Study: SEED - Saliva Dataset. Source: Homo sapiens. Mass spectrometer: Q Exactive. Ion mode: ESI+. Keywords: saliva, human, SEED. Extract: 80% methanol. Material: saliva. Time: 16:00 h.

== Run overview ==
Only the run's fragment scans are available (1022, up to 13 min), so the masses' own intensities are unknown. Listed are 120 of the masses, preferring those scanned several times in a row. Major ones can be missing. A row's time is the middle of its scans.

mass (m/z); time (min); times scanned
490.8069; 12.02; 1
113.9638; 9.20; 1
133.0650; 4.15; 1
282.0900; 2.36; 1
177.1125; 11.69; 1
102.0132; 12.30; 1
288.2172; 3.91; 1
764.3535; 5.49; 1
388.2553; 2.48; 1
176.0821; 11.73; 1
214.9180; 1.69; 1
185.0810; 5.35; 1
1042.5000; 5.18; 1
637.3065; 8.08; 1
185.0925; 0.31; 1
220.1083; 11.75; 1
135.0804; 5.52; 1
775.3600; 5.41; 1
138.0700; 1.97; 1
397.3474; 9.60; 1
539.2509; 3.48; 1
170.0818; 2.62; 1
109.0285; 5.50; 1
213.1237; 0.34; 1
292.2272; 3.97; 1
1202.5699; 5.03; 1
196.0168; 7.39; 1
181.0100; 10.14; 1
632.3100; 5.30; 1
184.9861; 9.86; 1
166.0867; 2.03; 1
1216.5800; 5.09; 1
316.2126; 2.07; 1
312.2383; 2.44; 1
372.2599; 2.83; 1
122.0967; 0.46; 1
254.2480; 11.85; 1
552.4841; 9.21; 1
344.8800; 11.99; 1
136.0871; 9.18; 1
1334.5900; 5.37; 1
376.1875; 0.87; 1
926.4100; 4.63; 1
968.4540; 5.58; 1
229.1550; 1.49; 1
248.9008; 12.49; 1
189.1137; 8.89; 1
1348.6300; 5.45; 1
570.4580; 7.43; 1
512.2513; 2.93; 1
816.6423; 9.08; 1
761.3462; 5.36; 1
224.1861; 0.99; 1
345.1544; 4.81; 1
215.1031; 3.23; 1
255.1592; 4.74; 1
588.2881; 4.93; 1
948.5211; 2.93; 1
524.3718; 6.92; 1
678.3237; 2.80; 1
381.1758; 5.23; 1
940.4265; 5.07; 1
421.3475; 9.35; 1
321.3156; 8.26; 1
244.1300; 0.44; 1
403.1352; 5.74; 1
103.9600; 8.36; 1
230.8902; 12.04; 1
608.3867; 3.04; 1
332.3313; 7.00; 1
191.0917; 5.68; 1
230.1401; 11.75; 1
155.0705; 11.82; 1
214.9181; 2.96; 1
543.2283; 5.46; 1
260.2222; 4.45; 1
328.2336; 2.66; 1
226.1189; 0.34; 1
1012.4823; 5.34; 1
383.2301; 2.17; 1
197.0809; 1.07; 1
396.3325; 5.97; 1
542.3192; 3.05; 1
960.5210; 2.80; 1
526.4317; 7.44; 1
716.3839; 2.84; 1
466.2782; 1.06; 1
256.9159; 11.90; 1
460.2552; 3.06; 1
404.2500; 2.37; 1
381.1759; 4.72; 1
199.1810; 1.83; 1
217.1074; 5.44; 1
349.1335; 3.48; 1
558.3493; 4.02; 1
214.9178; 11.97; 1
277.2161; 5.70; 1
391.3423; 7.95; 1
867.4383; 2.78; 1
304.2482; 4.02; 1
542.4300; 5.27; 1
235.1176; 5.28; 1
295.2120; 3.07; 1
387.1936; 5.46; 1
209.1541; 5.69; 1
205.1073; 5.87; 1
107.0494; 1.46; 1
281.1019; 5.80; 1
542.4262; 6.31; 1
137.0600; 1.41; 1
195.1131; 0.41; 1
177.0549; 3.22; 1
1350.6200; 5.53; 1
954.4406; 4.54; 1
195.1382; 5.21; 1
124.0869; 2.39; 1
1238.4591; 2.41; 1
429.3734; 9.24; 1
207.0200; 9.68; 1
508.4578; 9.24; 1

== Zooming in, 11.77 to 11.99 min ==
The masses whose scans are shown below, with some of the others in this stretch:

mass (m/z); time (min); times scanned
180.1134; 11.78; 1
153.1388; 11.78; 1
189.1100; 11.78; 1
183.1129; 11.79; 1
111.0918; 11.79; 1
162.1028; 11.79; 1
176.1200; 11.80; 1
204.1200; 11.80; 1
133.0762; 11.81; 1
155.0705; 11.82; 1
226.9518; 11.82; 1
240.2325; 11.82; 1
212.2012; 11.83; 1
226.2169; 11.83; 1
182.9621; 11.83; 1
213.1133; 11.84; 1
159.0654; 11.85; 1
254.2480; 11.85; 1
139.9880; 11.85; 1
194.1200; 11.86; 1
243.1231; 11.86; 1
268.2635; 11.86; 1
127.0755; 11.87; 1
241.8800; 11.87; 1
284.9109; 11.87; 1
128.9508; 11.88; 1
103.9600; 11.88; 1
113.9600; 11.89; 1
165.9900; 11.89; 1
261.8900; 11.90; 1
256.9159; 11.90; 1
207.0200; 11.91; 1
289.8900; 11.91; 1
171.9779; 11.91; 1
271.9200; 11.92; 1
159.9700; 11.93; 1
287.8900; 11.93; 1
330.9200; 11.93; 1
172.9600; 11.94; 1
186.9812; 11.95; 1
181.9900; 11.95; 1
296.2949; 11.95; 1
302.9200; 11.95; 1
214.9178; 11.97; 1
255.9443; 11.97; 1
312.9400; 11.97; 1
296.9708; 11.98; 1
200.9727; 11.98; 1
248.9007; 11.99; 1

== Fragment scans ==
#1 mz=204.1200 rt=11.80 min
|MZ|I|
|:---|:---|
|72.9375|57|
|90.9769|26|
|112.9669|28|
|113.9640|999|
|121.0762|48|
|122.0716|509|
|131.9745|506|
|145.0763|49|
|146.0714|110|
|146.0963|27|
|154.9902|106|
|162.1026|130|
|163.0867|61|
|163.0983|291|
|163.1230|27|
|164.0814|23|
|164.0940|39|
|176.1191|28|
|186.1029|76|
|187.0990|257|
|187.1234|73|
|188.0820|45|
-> Not annotated.

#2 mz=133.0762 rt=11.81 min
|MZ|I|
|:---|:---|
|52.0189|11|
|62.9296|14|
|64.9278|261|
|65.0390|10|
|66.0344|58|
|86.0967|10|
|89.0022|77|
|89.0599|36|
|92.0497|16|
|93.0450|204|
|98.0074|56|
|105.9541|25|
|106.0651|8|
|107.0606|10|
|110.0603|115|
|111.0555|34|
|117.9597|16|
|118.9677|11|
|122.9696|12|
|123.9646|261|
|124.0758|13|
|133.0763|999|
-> Tentative composition C8H9N2+. May be an in-source fragment.

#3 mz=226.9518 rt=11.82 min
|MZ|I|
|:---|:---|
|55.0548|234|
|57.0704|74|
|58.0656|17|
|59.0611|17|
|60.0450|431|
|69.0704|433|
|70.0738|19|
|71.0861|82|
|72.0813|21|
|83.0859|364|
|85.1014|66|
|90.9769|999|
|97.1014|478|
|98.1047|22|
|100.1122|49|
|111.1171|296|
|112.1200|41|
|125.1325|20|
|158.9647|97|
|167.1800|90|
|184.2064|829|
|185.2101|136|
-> Likely salt cluster ion. Estimated probability 0.95.

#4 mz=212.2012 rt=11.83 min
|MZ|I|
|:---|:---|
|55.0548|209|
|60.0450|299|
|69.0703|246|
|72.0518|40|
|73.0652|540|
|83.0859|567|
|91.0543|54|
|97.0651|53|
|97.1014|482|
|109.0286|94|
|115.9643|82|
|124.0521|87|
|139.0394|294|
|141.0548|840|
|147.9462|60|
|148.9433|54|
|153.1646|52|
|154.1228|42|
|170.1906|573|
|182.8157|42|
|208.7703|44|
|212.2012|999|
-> The ion is C13H26NO+. Estimated probability 1.00.

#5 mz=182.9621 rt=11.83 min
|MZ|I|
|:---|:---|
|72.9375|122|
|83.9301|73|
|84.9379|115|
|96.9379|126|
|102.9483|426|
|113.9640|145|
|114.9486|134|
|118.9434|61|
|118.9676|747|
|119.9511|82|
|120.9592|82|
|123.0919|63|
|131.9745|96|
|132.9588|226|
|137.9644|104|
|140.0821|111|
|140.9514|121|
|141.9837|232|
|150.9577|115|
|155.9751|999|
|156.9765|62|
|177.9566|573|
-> Likely inorganic or metal-containing ion. Estimated probability 0.80.

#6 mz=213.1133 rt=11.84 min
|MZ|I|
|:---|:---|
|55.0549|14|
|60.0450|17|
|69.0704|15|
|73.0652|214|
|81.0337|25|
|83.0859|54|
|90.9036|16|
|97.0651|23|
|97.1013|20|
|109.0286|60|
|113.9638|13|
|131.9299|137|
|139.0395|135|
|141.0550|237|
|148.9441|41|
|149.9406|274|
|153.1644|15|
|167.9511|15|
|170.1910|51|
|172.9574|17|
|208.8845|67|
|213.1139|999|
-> Likely formula C11H16O4 ([M+H]+, ion C11H17O4+). A better scan would help confirm this. Estimated probability 0.76.

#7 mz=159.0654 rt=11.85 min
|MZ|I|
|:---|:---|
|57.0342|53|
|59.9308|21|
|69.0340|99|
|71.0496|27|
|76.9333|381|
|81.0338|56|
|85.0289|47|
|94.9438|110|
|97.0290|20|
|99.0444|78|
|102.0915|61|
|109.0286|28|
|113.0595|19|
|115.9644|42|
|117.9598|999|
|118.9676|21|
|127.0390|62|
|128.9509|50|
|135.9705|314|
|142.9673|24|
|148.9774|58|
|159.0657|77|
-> Likely inorganic or metal-containing ion. Estimated probability 0.80.

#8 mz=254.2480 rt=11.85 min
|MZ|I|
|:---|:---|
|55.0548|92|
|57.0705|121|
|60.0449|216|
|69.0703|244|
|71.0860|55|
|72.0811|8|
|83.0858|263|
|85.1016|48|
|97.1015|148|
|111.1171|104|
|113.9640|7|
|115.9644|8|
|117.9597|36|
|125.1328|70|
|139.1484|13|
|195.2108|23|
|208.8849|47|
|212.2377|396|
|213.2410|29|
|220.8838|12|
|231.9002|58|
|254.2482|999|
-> Assigned ions: 212.2377 C14H30N+, 83.0858 C6H11+, 69.0703 C5H9+. Likely formula C16H31NO ([M+H]+, ion C16H32NO+). Estimated probability 0.81.

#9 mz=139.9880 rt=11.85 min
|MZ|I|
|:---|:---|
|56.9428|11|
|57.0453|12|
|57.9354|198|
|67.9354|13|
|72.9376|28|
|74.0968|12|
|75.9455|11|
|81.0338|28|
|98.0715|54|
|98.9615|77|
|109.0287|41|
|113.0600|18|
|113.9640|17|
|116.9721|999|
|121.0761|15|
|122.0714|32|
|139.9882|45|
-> Likely nickel adduct ion: NiC4H6N2+. Estimated probability 0.60.

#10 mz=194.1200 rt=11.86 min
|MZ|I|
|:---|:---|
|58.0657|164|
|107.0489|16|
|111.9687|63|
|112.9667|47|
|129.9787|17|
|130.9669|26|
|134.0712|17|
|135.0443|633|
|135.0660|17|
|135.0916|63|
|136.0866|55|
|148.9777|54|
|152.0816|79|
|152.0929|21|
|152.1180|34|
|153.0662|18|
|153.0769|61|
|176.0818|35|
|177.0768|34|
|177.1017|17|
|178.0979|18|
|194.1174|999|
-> By mass alone: 58.0657 C3H8N+.

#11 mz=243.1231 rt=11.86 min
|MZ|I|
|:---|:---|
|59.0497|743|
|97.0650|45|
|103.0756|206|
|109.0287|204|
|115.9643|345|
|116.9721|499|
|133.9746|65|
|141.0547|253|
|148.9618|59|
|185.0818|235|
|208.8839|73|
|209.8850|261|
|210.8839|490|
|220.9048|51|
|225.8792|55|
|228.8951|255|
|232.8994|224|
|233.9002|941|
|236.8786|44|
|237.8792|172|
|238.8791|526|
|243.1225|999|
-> By mass alone: 109.0287 C6H5O2+, 103.0756 C5H11O2+, 59.0497 C3H7O+.

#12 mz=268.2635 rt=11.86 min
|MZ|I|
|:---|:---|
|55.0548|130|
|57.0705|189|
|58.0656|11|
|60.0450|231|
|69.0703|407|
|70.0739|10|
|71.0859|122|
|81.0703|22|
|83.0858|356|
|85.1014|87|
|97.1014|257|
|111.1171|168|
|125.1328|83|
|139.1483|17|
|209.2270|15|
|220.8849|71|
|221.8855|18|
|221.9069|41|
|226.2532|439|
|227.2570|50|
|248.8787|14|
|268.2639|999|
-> Tentative composition C17H34NO+. Estimated probability 0.88.

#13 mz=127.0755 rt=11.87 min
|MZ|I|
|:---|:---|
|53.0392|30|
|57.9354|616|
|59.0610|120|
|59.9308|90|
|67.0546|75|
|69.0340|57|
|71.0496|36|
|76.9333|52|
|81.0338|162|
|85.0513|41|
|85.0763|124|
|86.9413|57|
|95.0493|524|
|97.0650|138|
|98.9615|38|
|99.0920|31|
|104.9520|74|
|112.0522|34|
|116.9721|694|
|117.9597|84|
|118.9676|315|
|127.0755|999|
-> Tentative composition C7H11O2+. May be an in-source fragment.

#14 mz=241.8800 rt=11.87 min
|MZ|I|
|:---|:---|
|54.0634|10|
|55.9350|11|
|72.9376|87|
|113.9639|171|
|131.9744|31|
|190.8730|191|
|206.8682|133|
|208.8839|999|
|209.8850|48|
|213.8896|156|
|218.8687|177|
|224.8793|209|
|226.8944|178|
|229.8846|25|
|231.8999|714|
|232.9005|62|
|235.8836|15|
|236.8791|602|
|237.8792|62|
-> Likely inorganic or metal-containing ion. Estimated probability 0.80.

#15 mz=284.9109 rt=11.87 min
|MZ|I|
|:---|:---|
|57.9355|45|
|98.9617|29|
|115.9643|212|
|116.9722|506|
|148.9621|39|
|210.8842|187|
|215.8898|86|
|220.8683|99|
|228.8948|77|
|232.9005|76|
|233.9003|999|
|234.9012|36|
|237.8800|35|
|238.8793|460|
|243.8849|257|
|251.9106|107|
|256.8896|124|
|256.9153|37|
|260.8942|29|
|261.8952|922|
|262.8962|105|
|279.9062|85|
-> Likely inorganic or metal-containing ion. Estimated probability 0.80.

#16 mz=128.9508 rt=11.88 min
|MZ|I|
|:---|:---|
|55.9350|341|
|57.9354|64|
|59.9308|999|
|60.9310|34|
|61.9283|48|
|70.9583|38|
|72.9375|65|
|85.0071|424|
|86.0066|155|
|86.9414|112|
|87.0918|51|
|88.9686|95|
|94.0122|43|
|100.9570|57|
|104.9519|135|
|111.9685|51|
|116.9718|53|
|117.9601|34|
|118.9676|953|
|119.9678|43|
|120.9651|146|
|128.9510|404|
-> Likely inorganic or metal-containing ion. Estimated probability 0.80.

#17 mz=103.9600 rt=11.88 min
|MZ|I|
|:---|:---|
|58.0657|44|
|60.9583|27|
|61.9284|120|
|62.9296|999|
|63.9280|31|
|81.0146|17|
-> Likely inorganic or metal-containing ion. Estimated probability 0.80.

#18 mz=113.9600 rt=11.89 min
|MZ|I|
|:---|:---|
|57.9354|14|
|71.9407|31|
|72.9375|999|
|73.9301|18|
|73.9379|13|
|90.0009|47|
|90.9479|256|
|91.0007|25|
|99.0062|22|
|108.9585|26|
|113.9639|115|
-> Likely inorganic or metal-containing ion. Estimated probability 0.80.

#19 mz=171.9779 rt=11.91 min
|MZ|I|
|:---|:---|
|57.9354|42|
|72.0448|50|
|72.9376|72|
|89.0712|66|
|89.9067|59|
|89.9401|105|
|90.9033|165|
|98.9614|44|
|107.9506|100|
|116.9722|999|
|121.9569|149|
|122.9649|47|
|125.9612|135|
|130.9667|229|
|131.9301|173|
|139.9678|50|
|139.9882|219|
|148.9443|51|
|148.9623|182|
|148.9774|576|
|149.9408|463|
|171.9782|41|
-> Likely inorganic or metal-containing ion. Estimated probability 0.80.

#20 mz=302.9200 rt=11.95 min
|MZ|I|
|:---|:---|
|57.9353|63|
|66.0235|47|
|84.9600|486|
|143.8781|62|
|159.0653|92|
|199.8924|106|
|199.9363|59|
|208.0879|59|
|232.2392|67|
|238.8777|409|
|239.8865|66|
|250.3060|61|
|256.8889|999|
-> Likely inorganic or metal-containing ion. Estimated probability 0.80.

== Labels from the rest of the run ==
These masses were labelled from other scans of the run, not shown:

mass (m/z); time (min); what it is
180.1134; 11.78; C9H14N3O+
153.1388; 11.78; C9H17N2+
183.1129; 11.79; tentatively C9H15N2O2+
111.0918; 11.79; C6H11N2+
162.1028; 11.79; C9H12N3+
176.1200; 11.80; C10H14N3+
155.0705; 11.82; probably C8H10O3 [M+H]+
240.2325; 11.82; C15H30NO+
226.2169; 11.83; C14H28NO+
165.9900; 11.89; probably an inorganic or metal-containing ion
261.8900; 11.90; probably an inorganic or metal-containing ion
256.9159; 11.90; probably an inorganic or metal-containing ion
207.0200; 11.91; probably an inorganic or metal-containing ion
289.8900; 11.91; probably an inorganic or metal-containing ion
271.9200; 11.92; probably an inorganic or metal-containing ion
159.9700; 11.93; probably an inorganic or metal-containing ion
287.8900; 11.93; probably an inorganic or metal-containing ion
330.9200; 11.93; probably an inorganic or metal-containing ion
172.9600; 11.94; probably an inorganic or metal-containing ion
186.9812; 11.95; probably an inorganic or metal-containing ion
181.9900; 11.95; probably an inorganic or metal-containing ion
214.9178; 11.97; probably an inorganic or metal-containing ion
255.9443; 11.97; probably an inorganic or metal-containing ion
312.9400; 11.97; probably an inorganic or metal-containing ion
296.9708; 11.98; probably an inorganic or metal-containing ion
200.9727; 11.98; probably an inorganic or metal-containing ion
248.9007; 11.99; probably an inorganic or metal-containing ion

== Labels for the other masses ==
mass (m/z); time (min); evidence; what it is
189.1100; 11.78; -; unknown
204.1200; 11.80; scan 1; unknown
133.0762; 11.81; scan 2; tentatively C8H9N2+
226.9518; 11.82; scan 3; probably a salt cluster ion
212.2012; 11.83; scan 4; C13H26NO+
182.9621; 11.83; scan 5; probably an inorganic or metal-containing ion
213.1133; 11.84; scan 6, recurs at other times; probably C11H16O4 [M+H]+ (perhaps background, or a peak's tail)
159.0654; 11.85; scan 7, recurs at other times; probably an inorganic or metal-containing ion (perhaps background, or a peak's tail)
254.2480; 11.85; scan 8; probably C16H31NO [M+H]+
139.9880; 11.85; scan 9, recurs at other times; probably a nickel adduct ion (perhaps background, or a peak's tail)
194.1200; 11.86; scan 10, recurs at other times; unknown (perhaps background, or a peak's tail)
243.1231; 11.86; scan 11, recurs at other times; unknown (perhaps background, or a peak's tail)
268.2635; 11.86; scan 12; tentatively C17H34NO+
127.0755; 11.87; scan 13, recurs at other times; tentatively C7H11O2+ (perhaps background, or a peak's tail)
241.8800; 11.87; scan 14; probably an inorganic or metal-containing ion
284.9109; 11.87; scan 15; probably an inorganic or metal-containing ion
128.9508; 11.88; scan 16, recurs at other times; probably an inorganic or metal-containing ion (perhaps background, or a peak's tail)
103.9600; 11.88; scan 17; probably an inorganic or metal-containing ion
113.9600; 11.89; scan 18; probably an inorganic or metal-containing ion
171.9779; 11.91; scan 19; probably an inorganic or metal-containing ion
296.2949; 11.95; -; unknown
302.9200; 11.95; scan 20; probably an inorganic or metal-containing ion